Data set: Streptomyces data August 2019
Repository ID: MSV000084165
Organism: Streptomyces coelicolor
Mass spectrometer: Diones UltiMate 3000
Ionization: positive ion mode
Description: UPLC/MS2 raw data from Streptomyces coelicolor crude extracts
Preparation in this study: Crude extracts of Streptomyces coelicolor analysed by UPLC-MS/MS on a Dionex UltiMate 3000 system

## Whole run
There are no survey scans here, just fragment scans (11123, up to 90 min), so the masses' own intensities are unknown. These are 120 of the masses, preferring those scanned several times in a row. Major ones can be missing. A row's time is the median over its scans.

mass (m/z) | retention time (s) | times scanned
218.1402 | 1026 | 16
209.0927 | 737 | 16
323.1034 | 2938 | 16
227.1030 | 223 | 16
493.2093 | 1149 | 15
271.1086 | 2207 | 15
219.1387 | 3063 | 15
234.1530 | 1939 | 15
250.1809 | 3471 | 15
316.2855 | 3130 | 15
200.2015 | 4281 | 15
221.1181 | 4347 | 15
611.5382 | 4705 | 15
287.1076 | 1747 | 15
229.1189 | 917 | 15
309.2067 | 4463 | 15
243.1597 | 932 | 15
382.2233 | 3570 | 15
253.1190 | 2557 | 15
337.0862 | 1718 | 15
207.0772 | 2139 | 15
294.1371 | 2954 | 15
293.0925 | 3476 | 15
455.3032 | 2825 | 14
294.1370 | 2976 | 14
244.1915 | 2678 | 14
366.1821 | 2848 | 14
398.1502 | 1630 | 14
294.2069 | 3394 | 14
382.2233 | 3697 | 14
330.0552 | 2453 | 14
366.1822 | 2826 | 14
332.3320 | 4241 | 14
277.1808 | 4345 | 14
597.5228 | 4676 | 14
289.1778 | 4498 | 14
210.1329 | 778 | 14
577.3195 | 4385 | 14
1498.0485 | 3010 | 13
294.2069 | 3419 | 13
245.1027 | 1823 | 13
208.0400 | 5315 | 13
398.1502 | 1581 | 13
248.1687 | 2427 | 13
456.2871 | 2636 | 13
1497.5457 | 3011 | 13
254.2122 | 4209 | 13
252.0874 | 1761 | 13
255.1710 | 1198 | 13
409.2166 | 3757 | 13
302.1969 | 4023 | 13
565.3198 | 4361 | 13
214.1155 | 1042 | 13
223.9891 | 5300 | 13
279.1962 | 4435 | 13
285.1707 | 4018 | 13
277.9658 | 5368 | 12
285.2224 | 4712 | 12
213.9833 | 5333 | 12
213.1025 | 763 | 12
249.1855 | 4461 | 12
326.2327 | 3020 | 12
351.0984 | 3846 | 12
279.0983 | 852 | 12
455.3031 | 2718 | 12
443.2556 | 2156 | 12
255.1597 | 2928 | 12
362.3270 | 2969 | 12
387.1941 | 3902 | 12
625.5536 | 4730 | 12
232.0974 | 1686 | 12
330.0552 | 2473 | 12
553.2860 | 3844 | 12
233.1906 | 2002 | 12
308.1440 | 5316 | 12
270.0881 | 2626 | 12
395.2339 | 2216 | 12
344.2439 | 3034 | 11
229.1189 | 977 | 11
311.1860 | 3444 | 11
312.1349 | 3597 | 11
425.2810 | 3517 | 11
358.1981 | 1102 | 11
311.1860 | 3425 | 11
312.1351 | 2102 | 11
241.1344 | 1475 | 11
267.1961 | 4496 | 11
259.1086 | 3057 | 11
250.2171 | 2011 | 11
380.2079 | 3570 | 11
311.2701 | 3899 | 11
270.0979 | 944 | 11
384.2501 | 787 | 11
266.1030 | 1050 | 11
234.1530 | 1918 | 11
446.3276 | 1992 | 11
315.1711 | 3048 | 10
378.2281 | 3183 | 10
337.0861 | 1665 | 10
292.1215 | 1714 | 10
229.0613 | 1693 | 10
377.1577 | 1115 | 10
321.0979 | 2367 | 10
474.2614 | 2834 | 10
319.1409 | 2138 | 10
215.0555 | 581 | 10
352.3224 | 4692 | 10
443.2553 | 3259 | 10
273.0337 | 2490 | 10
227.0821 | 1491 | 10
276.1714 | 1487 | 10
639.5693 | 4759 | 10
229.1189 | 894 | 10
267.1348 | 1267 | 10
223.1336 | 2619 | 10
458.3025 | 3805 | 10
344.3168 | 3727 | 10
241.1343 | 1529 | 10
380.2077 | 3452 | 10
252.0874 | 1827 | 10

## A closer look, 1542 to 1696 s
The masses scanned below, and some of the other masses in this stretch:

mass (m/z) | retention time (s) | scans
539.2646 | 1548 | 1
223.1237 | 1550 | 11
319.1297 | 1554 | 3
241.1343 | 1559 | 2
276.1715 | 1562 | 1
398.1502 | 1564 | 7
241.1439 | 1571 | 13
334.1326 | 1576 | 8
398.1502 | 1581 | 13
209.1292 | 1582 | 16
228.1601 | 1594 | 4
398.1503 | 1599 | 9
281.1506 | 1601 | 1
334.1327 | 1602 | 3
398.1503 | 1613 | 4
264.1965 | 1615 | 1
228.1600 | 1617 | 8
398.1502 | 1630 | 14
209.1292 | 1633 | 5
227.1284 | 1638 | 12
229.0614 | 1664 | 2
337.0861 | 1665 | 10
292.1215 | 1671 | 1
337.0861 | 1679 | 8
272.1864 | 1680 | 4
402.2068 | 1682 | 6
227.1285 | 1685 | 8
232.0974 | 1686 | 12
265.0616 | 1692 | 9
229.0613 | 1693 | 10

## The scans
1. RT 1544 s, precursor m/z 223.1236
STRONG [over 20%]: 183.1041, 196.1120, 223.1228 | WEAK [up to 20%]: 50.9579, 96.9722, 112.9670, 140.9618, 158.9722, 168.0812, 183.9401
Ion C15H15N2+, likely [M+H]+ of C15H14N2; structure open.
Assigned peaks: 168.0812 C12H10N+ loss of C3H5N | 183.1041 C13H13N+• | 196.1120 C14H14N+ loss of HCN | 223.1228 C15H15N2+ (precursor)

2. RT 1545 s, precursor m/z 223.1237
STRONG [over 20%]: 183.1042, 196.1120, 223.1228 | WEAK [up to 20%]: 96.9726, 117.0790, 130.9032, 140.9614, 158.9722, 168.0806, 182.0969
Ion C15H15N2+, likely [M+H]+ of C15H14N2; structure open.
Assigned peaks: 168.0806 C12H10N+ loss of C3H5N | 182.0969 C13H12N+ loss of C2H3N | 183.1042 C13H13N+• | 196.1120 C14H14N+ loss of HCN | 223.1228 C15H15N2+ (precursor)

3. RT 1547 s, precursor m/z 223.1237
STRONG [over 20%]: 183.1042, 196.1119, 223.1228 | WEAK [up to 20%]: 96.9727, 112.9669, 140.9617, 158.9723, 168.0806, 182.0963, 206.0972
Ion C15H15N2+, likely [M+H]+ of C15H14N2; structure open.
Assigned peaks: 168.0806 C12H10N+ loss of C3H5N | 182.0963 C13H12N+ loss of C2H3N | 183.1042 C13H13N+• | 196.1119 C14H14N+ loss of HCN | 223.1228 C15H15N2+ (precursor)

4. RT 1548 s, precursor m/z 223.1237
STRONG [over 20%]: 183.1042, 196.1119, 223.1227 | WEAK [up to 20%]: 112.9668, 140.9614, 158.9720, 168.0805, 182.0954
Ion C15H15N2+, likely [M+H]+ of C15H14N2; structure open.
Assigned peaks: 168.0805 C12H10N+ loss of C3H5N | 183.1042 C13H13N+• | 196.1119 C14H14N+ loss of HCN | 223.1227 C15H15N2+ (precursor)

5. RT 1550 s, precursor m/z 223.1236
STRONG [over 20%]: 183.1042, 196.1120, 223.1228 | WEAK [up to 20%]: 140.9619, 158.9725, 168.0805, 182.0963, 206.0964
Ion C15H15N2+, likely [M+H]+ of C15H14N2; structure open.
Assigned peaks: 168.0805 C12H10N+ loss of C3H5N | 183.1042 C13H13N+• | 196.1120 C14H14N+ loss of HCN | 223.1228 C15H15N2+ (precursor)

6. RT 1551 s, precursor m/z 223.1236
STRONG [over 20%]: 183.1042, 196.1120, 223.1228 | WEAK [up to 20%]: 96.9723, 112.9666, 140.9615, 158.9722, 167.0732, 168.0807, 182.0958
Ion C15H15N2+, likely [M+H]+ of C15H14N2; structure open.
Assigned peaks: 168.0807 C12H10N+ loss of C3H5N | 183.1042 C13H13N+• | 196.1120 C14H14N+ loss of HCN | 223.1228 C15H15N2+ (precursor)

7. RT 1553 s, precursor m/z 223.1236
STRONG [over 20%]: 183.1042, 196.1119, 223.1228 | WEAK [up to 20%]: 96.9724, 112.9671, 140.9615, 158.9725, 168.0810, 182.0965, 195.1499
Ion C15H15N2+, likely [M+H]+ of C15H14N2; structure open.
Assigned peaks: 168.0810 C12H10N+ loss of C3H5N | 183.1042 C13H13N+• | 196.1119 C14H14N+ loss of HCN | 223.1228 C15H15N2+ (precursor)

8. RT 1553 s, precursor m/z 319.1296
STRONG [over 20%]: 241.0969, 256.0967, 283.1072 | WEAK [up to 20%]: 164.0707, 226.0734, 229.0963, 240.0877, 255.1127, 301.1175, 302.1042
Ion C16H19N2O5+, likely [M+H]+ of C16H18N2O5; structure open.
Assigned peaks: 164.0707 C9H10NO2+ loss of C7H9NO3 | 226.0734 C13H10N2O2+• | 240.0877 C11H14NO5+ loss of C5H5N | 241.0969 C14H13N2O2+ loss of C2H6O3 | 255.1127 C15H15N2O2+ loss of CH2O2 + H2O | 256.0967 C15H14NO3+ loss of CH5NO2 | 283.1072 C16H15N2O3+ loss of 2 H2O
Candidates for C16H18N2O5 [M+H]+, with the chance of each: C=CC1=C(C)C(=O)NC1(O)C=C1NC(=O)C(CCC(=O)O)=C1C, p=0.19 | C=CC1=C(C)C(=O)NC1=CC1(O)NC(=O)C(CCC(=O)O)=C1C, p=0.08 | C=CC1=C(C)C(O)(C=C2NC(=O)C(CCC(=O)O)=C2C)NC1=O, p=0.06 | other, p=0.67

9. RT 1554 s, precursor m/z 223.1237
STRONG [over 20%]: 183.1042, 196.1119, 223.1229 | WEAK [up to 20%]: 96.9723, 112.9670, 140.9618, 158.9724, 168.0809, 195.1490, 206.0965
Ion C15H15N2+, likely [M+H]+ of C15H14N2; structure open.
Assigned peaks: 168.0809 C12H10N+ loss of C3H5N | 183.1042 C13H13N+• | 196.1119 C14H14N+ loss of HCN | 223.1229 C15H15N2+ (precursor)

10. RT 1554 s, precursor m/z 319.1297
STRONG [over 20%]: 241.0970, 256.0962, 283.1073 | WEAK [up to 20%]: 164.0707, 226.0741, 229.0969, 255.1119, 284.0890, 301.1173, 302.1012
Ion C16H19N2O5+, likely [M+H]+ of C16H18N2O5; structure open.
Assigned peaks: 164.0707 C9H10NO2+ loss of C7H9NO3 | 226.0741 C13H10N2O2+• | 229.0969 C13H13N2O2+ loss of C3H6O3 | 241.0970 C14H13N2O2+ loss of C2H6O3 | 256.0962 C15H14NO3+ loss of CH5NO2 | 283.1073 C16H15N2O3+ loss of 2 H2O
Candidates for C16H18N2O5 [M+H]+, with the chance of each: C=CC1=C(C)C(=O)NC1(O)C=C1NC(=O)C(CCC(=O)O)=C1C, p=0.19 | C=CC1=C(C)C(=O)NC1=CC1(O)NC(=O)C(CCC(=O)O)=C1C, p=0.08 | C=CC1=C(C)C(O)(C=C2NC(=O)C(CCC(=O)O)=C2C)NC1=O, p=0.06 | other, p=0.67

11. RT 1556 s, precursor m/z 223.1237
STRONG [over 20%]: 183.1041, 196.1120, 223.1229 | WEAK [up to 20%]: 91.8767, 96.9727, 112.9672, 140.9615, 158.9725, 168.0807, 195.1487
Ion C15H15N2+, likely [M+H]+ of C15H14N2; structure open.
Assigned peaks: 168.0807 C12H10N+ loss of C3H5N | 183.1041 C13H13N+• | 196.1120 C14H14N+ loss of HCN | 223.1229 C15H15N2+ (precursor)

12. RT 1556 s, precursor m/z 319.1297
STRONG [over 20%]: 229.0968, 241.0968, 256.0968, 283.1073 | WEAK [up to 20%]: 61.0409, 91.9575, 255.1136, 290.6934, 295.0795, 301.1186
Ion C16H19N2O5+, likely [M+H]+ of C16H18N2O5; structure open.
Assigned peaks: 229.0968 C13H13N2O2+ loss of C3H6O3 | 241.0968 C14H13N2O2+ loss of C2H6O3 | 255.1136 C15H15N2O2+ loss of CH2O2 + H2O | 256.0968 C15H14NO3+ loss of CH5NO2 | 283.1073 C16H15N2O3+ loss of 2 H2O | 301.1186 C16H17N2O4+ loss of H2O
Candidates for C16H18N2O5 [M+H]+, with the chance of each: C=CC1=C(C)C(=O)NC1(O)C=C1NC(=O)C(CCC(=O)O)=C1C, p=0.19 | C=CC1=C(C)C(=O)NC1=CC1(O)NC(=O)C(CCC(=O)O)=C1C, p=0.08 | C=CC1=C(C)C(O)(C=C2NC(=O)C(CCC(=O)O)=C2C)NC1=O, p=0.06 | other, p=0.67

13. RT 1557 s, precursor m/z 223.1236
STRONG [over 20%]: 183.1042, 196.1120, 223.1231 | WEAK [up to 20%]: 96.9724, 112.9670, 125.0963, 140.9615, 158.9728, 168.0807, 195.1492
Ion formula C15H15N2+; adduct and structure open. Another ion of the same compound would help confirm this.
Assigned peaks: 168.0807 C12H10N+ loss of C3H5N | 183.1042 C13H13N+• | 196.1120 C14H14N+ loss of HCN | 223.1231 C15H15N2+ (precursor)

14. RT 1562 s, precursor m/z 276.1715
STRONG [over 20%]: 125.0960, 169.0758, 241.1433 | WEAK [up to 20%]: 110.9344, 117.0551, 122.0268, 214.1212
By mass alone: 125.0960 C8H13O+. No confident formula. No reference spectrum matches.

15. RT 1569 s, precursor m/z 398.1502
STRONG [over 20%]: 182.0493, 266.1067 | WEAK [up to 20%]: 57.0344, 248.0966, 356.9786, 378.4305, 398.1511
[M+H]+ of C16H23N5O5S, probably 2-Methylthioribosyl-trans-zeatin, CSc1nc(NCC=C(C)CO)c2ncn(C3OC(CO)C(O)C3O)c2n1.
Assigned peaks: 248.0966 C11H14N5S+ loss of C5H10O5 | 266.1067 C11H16N5OS+ loss of C5H8O4 | 398.1511 C16H24N5O5S+ (precursor)
Candidates for C16H23N5O5S [M+H]+, with the chance of each: 2-Methylthioribosyl-trans-zeatin, CSc1nc(NCC=C(C)CO)c2ncn(C3OC(CO)C(O)C3O)c2n1, p=0.70 | other, p=0.30

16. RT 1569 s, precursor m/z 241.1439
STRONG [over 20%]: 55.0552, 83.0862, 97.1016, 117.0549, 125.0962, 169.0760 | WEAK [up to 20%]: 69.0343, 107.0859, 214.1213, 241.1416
Best ion formula, uncertain: C13H21O4+.
Assigned peaks: 55.0552 C4H7+ loss of C9H14O4 | 69.0343 C4H5O+ loss of C9H16O3 | 83.0862 C6H11+ loss of C7H10O4 | 97.1016 C7H13+ loss of C6H8O4 | 107.0859 C8H11+ loss of C5H10O4 | 117.0549 C5H9O3+ loss of C8H12O | 125.0962 C8H13O+ loss of C5H8O3 | 241.1416 C13H21O4+ (precursor)

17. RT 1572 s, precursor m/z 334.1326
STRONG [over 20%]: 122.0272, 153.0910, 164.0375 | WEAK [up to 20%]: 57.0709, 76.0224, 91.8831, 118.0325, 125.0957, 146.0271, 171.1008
Ion C14H24NO6S+, likely [M+H]+ of C14H23NO6S; structure open. Class: Carboxylic acids and derivatives.
Assigned peaks: 57.0709 C4H9+ | 76.0224 C2H6NS+ | 118.0325 C4H8NOS+ | 122.0272 C3H8NO2S+ | 125.0957 C8H13O+ | 146.0271 C5H8NO2S+ loss of C9H16O4 | 153.0910 C9H13O2+ loss of C5H11NO4S | 164.0375 C5H10NO3S+ loss of C9H14O3 | 171.1008 C9H15O3+ loss of C5H9NO3S

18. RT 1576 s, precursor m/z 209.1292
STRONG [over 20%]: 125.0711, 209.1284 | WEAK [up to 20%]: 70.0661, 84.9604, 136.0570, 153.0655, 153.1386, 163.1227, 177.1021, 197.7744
Best ion formula, uncertain: C11H17N2O2+.
Assigned peaks: 70.0661 C4H8N+ loss of C7H9NO2 | 125.0711 C6H9N2O+ loss of C5H8O | 153.0655 C7H9N2O2+ loss of C4H8 | 153.1386 C9H17N2+ loss of C2O2 | 163.1227 C10H15N2+ loss of CH2O2 | 177.1021 C10H13N2O+ loss of CH4O | 209.1284 C11H17N2O2+ (precursor)

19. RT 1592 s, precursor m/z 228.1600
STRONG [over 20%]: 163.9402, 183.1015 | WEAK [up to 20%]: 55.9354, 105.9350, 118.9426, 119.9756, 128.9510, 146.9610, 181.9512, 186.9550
Best ion formula, uncertain: C12H22NO3+.
Assigned peaks: 183.1015 C10H15O3+ loss of C2H7N

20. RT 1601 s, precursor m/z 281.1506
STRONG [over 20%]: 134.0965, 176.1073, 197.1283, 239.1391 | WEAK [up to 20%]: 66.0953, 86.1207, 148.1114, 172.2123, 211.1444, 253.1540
Ion C14H21N2O4+, likely [M+H]+ of C14H20N2O4; structure open. Class: Carboxylic acids and derivatives.
Assigned peaks: 134.0965 C9H12N+ loss of C5H9NO4 | 148.1114 C10H14N+ loss of C4H7NO4 | 176.1073 C11H14NO+ loss of C3H7NO3 | 197.1283 C10H17N2O2+ loss of C4H4O2 | 211.1444 C11H19N2O2+ loss of C3H2O2 | 239.1391 C12H19N2O3+ loss of C2H2O | 253.1540 C13H21N2O3+ loss of CO
Candidates for C14H20N2O4 [M+H]+, with the chance of each: CC(=O)NC(CCCCn1c(C)ccc1C=O)C(=O)O (in silico), p=0.14 | CC(=O)NC1C=CC(CCC(NC(C)=O)C(=O)O)C=C1, p=0.09 | CC(=O)NC(CCCCn1cccc1C(C)=O)C(=O)O (in silico), p=0.04 | other, p=0.73

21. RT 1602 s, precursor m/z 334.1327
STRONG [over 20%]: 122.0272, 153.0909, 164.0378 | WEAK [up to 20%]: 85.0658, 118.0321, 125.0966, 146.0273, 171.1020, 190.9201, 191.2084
Ion C14H24NO6S+, likely [M+H]+ of C14H23NO6S; structure open. Class: Carboxylic acids and derivatives.
Assigned peaks: 85.0658 C5H9O+ | 118.0321 C4H8NOS+ | 122.0272 C3H8NO2S+ | 125.0966 C8H13O+ | 146.0273 C5H8NO2S+ loss of C9H16O4 | 153.0909 C9H13O2+ loss of C5H11NO4S | 164.0378 C5H10NO3S+ loss of C9H14O3 | 171.1020 C9H15O3+ loss of C5H9NO3S

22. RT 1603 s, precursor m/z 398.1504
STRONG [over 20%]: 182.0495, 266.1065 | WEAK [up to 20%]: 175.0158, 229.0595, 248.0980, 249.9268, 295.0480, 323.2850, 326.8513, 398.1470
Tentatively 2-Methylthioribosyl-trans-zeatin, CSc1nc(NCC=C(C)CO)c2ncn(C3OC(CO)C(O)C3O)c2n1 (C16H23N5O5S, [M+H]+).
Assigned peaks: 182.0495 C6H8N5S+ | 229.0595 C4H13N4O5S+ loss of C12H11N | 398.1470 C16H24N5O5S+ (precursor)
Candidates for C16H23N5O5S [M+H]+, with the chance of each: 2-Methylthioribosyl-trans-zeatin, CSc1nc(NCC=C(C)CO)c2ncn(C3OC(CO)C(O)C3O)c2n1, p=0.69 | other, p=0.31

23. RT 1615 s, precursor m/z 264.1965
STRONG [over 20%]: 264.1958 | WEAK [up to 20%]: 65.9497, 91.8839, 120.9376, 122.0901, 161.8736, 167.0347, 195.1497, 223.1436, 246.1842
Best ion formula, uncertain: C16H26NO2+.

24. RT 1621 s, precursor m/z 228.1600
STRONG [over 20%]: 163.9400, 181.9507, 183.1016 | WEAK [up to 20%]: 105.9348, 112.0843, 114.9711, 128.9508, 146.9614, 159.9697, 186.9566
Best ion formula, uncertain: C12H22NO3+.
Assigned peaks: 183.1016 C10H15O3+ loss of C2H7N

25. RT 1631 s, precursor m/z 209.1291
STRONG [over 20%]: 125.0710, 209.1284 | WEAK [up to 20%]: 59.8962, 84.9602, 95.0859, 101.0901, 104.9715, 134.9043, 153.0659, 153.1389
Ion formula C11H17N2O2+; adduct and structure open. This scan alone may not settle the call.
Assigned peaks: 95.0859 C7H11+ loss of C4H6N2O2 | 125.0710 C6H9N2O+ loss of C5H8O | 153.0659 C7H9N2O2+ loss of C4H8 | 153.1389 C9H17N2+ loss of C2O2 | 209.1284 C11H17N2O2+ (precursor)

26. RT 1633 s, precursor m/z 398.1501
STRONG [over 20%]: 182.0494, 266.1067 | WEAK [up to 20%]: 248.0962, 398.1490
[M+H]+ of C16H23N5O5S, probably 2-Methylthioribosyl-trans-zeatin, CSc1nc(NCC=C(C)CO)c2ncn(C3OC(CO)C(O)C3O)c2n1.
Assigned peaks: 182.0494 C6H8N5S+ | 266.1067 C11H16N5OS+ loss of C5H8O4 | 398.1490 C16H24N5O5S+ (precursor)
Candidates for C16H23N5O5S [M+H]+, with the chance of each: 2-Methylthioribosyl-trans-zeatin, CSc1nc(NCC=C(C)CO)c2ncn(C3OC(CO)C(O)C3O)c2n1, p=0.71 | other, p=0.29

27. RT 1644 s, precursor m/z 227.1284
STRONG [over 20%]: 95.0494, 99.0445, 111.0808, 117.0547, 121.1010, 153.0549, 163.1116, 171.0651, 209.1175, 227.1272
Ion C12H19O4+, likely [M+H]+ of C12H18O4; structure open.
Assigned peaks: 95.0494 C6H7O+ loss of C6H12O3 | 99.0445 C5H7O2+ loss of C7H12O2 | 111.0808 C7H11O+ loss of C5H8O3 | 117.0547 C5H9O3+ loss of C7H10O | 121.1010 C9H13+ loss of C3H6O4 | 153.0549 C8H9O3+ loss of C4H10O | 163.1116 C11H15O+ loss of CH2O2 + H2O | 171.0651 C8H11O4+ loss of C4H8 | 209.1175 C12H17O3+ loss of H2O | 227.1272 C12H19O4+ (precursor)

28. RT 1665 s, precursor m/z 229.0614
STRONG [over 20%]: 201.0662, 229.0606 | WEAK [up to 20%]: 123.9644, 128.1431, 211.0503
Ion C12H9N2O3+, likely [M+H]+ of C12H8N2O3; structure open.
Assigned peaks: 201.0662 C11H9N2O2+ loss of CO | 211.0503 C12H7N2O2+ loss of H2O | 229.0606 C12H9N2O3+ (precursor)
Candidates for C12H8N2O3 [M+H]+, with the chance of each: 1-hydroxy-9H-pyrido[3,4-b]indole-3-carboxylic acid, O=C(O)c1cc2c([nH]c3ccccc32)c(O)n1, p=0.19 | phenazine-1,2,6-triol, Oc1ccc2nc3c(O)cccc3nc2c1O, p=0.13 | 4-oxo-1,5-dihydropyrido[3,2-b]indole-2-carboxylic acid, O=C(O)c1cc(=O)c2[nH]c3ccccc3c2[nH]1, p=0.05 | 6-hydroxy-9H-pyrido[3,4-b]indole-3-carboxylic acid, O=C(O)c1cc2c(cn1)[nH]c1ccc(O)cc12, p=0.04 | other, p=0.59

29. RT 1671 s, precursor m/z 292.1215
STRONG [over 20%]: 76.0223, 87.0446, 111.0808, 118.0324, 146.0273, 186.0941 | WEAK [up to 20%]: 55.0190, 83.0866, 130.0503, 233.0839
Ion C12H22NO5S+, likely [M+H]+ of C12H21NO5S; structure open. Class: Carboxylic acids and derivatives.
Assigned peaks: 76.0223 C2H6NS+ | 83.0866 C6H11+ | 87.0446 C4H7O2+ | 111.0808 C7H11O+ loss of C5H11NO4S | 118.0324 C4H8NOS+ loss of C8H14O4 | 130.0503 C5H8NO3+ loss of C7H14O2S | 146.0273 C5H8NO2S+ loss of C7H14O3 | 186.0941 C9H16NOS+ loss of C3H6O4 | 233.0839 C10H17O4S+ loss of C2H5NO

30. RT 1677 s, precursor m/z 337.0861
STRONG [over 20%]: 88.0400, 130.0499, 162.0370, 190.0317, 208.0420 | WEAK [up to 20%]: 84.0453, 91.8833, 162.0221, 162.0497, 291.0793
Ion C15H17N2O5S+, likely [M+H]+ of C15H16N2O5S; structure open. Class: Carboxylic acids and derivatives.
Assigned peaks: 84.0453 C4H6NO+ | 88.0400 C3H6NO2+ | 130.0499 C5H8NO3+ | 162.0221 C5H8NO3S+ loss of C10H9NO2 | 162.0370 C9H8NS+ loss of C6H9NO5 | 190.0317 C10H8NOS+ loss of C5H9NO4 | 208.0420 C10H10NO2S+ loss of C5H7NO3 | 291.0793 C14H15N2O3S+ loss of CH2O2

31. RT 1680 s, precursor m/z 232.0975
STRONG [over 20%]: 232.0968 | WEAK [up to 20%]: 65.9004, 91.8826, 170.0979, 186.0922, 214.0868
Ion C13H14NO3+, likely [M+H]+ of C13H13NO3; structure open.
Assigned peaks: 186.0922 C12H12NO+ loss of CH2O2 | 214.0868 C13H12NO2+ loss of H2O | 232.0968 C13H14NO3+ (precursor)
Candidates for C13H13NO3 [M+H]+, with the chance of each: 2-(2,5-dimethylpyrrol-1-yl)-5-hydroxybenzoic acid, Cc1ccc(C)n1-c1ccc(O)cc1C(=O)O, p=0.26 | 4-hydroxy-6,7,8,9-tetrahydro-5H-carbazole-3-carboxylic acid, O=C(O)c1ccc2[nH]c3c(c2c1O)CCCC3, p=0.06 | 5-(2,5-dimethylpyrrol-1-yl)-2-hydroxybenzoic acid, Cc1ccc(C)n1-c1ccc(O)c(C(=O)O)c1, p=0.06 | other, p=0.62

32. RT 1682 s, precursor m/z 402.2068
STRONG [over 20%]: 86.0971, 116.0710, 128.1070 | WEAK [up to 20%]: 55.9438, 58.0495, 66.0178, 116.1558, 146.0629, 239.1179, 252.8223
Ion C18H32N3O5S+, likely [M+H]+ of C18H31N3O5S; structure open. Class: Carboxylic acids and derivatives.
Assigned peaks: 86.0971 C5H12N+ | 116.0710 C5H10NO2+ | 128.1070 C7H14NO+ | 146.0629 C6H12NOS+ | 239.1179 C15H15N2O+
Candidates for C18H31N3O5S [M+H]+, with the chance of each: CCC(C)C(NC(=O)C(CCSC)NC(C)=O)C(=O)N1CCCC1C(=O)O (in silico), p=0.20 | CSCCC(NC(C)=O)C(=O)NC(CC(C)C)C(=O)N1CCCC1C(=O)O (in silico), p=0.03 | other, p=0.77

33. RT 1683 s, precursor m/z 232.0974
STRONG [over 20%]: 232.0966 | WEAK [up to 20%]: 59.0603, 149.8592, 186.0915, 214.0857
Ion C13H14NO3+, likely [M+H]+ of C13H13NO3; structure open.
Assigned peaks: 186.0915 C12H12NO+ loss of CH2O2 | 214.0857 C13H12NO2+ loss of H2O | 232.0966 C13H14NO3+ (precursor)
Candidates for C13H13NO3 [M+H]+, with the chance of each: 2-(2,5-dimethylpyrrol-1-yl)-5-hydroxybenzoic acid, Cc1ccc(C)n1-c1ccc(O)cc1C(=O)O, p=0.23 | 5-(2,5-dimethylpyrrol-1-yl)-2-hydroxybenzoic acid, Cc1ccc(C)n1-c1ccc(O)c(C(=O)O)c1, p=0.05 | other, p=0.72

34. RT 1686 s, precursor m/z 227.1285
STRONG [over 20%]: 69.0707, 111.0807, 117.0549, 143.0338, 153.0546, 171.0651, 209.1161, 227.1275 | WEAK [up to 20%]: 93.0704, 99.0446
Precursor loses C4H8 to 171.0651. By mass alone: 171.0651 C8H11O4+, 153.0546 C8H9O3+, 143.0338 C6H7O4+, 117.0549 C5H9O3+, 111.0807 C7H11O+, 99.0446 C5H7O2+, 93.0704 C7H9+. No confident formula. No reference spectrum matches.

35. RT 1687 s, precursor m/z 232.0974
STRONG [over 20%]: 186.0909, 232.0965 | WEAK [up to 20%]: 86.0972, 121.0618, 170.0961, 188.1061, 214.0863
Ion formula C13H14NO3+; adduct and structure open.
Assigned peaks: 170.0961 C12H12N+ loss of CH2O3 | 186.0909 C12H12NO+ loss of CH2O2 | 214.0863 C13H12NO2+ loss of H2O | 232.0965 C13H14NO3+ (precursor)

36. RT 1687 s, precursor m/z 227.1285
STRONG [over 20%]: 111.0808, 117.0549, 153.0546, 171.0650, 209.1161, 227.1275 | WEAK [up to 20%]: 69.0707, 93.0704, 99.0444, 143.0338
Precursor loses C4H8 to 171.0650. By mass alone: 153.0546 C8H9O3+, 143.0338 C6H7O4+, 117.0549 C5H9O3+, 111.0808 C7H11O+, 99.0444 C5H7O2+, 93.0704 C7H9+. No confident formula. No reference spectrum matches.

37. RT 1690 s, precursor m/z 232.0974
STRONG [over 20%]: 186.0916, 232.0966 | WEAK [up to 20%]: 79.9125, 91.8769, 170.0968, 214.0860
Ion formula C13H14NO3+; adduct and structure open.
Assigned peaks: 170.0968 C12H12N+ loss of CH2O3 | 186.0916 C12H12NO+ loss of CH2O2 | 214.0860 C13H12NO2+ loss of H2O | 232.0966 C13H14NO3+ (precursor)

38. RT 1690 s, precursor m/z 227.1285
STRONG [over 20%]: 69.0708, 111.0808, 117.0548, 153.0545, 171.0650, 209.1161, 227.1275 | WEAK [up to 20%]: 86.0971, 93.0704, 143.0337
Precursor loses C4H8 to 171.0650. By mass alone: 153.0545 C8H9O3+, 117.0548 C5H9O3+, 111.0808 C7H11O+, 93.0704 C7H9+. No confident formula. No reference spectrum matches.

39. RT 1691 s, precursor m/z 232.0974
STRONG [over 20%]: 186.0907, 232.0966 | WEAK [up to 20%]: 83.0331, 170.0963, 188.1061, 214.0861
Ion C13H14NO3+, likely [M+H]+ of C13H13NO3; structure open.
Assigned peaks: 170.0963 C12H12N+ loss of CH2O3 | 186.0907 C12H12NO+ loss of CH2O2 | 214.0861 C13H12NO2+ loss of H2O | 232.0966 C13H14NO3+ (precursor)

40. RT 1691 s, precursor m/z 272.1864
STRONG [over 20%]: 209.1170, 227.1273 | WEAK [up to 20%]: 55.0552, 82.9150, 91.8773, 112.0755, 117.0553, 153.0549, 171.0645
Ion formula C14H26NO4+; adduct and structure open.
Assigned peaks: 55.0552 C4H7+ | 112.0755 C6H10NO+ loss of C8H16O3 | 117.0553 C5H9O3+ loss of C9H17NO | 171.0645 C8H11O4+ loss of C6H15N | 209.1170 C12H17O3+ | 227.1273 C12H19O4+ loss of C2H7N

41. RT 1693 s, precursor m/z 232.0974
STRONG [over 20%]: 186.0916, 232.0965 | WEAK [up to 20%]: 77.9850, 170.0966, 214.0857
Ion C13H14NO3+, likely [M+H]+ of C13H13NO3; structure open.
Assigned peaks: 170.0966 C12H12N+ loss of CH2O3 | 186.0916 C12H12NO+ loss of CH2O2 | 214.0857 C13H12NO2+ loss of H2O | 232.0965 C13H14NO3+ (precursor)
Candidates for C13H13NO3 [M+H]+, with the chance of each: 5-(2,5-dimethylpyrrol-1-yl)-2-hydroxybenzoic acid, Cc1ccc(C)n1-c1ccc(O)c(C(=O)O)c1, p=0.37 | 2-hydroxy-2-(1-prop-2-enylindol-3-yl)acetic acid, C=CCn1cc(C(O)C(=O)O)c2ccccc21, p=0.09 | other, p=0.54

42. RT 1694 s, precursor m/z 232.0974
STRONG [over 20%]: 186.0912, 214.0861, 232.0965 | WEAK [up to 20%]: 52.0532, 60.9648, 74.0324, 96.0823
Ion C13H14NO3+, likely [M+H]+ of C13H13NO3; structure open.
Assigned peaks: 186.0912 C12H12NO+ loss of CH2O2 | 214.0861 C13H12NO2+ loss of H2O | 232.0965 C13H14NO3+ (precursor)
Candidates for C13H13NO3 [M+H]+, with the chance of each: 2-(2,5-dimethylpyrrol-1-yl)-5-hydroxybenzoic acid, Cc1ccc(C)n1-c1ccc(O)cc1C(=O)O, p=0.29 | other, p=0.71

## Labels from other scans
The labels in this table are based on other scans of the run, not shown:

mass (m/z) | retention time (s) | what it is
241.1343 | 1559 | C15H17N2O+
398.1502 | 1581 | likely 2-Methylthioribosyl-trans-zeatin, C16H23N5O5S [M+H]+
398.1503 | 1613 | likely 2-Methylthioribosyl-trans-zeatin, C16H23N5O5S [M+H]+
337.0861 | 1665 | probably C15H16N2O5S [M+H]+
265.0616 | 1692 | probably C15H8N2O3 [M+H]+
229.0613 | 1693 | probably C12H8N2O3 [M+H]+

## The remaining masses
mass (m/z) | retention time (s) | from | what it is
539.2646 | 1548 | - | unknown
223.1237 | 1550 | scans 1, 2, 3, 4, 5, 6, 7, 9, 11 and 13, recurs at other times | probably C15H14N2 [M+H]+ (perhaps background, or a peak's tail)
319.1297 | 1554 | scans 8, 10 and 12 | probably C16H18N2O5 [M+H]+
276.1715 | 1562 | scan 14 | unknown
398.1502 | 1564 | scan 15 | likely 2-Methylthioribosyl-trans-zeatin, C16H23N5O5S [M+H]+
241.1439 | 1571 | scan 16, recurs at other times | tentatively C13H21O4+ (perhaps background, or a peak's tail)
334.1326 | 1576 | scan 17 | probably C14H23NO6S [M+H]+
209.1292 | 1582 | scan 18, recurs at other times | tentatively C11H17N2O2+ (perhaps background, or a peak's tail)
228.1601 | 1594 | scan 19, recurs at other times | tentatively C12H22NO3+ (perhaps background, or a peak's tail)
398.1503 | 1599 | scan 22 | tentatively 2-Methylthioribosyl-trans-zeatin, C16H23N5O5S [M+H]+
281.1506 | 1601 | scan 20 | probably C14H20N2O4 [M+H]+
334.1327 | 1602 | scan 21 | probably C14H23NO6S [M+H]+
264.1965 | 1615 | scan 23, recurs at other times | tentatively C16H26NO2+ (perhaps background, or a peak's tail)
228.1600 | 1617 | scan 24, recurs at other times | tentatively C12H22NO3+ (perhaps background, or a peak's tail)
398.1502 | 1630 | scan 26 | likely 2-Methylthioribosyl-trans-zeatin, C16H23N5O5S [M+H]+
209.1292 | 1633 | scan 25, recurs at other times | probably C11H17N2O2+ (perhaps background, or a peak's tail)
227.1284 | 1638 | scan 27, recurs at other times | probably C12H18O4 [M+H]+ (perhaps background, or a peak's tail)
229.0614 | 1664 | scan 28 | probably C12H8N2O3 [M+H]+
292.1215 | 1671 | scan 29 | probably C12H21NO5S [M+H]+
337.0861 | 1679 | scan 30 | probably C15H16N2O5S [M+H]+
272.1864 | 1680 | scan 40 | C14H26NO4+
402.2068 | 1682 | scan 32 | probably C18H31N3O5S [M+H]+
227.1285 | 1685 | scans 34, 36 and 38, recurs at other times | unknown (perhaps background, or a peak's tail)
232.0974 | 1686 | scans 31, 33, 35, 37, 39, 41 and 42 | probably C13H13NO3 [M+H]+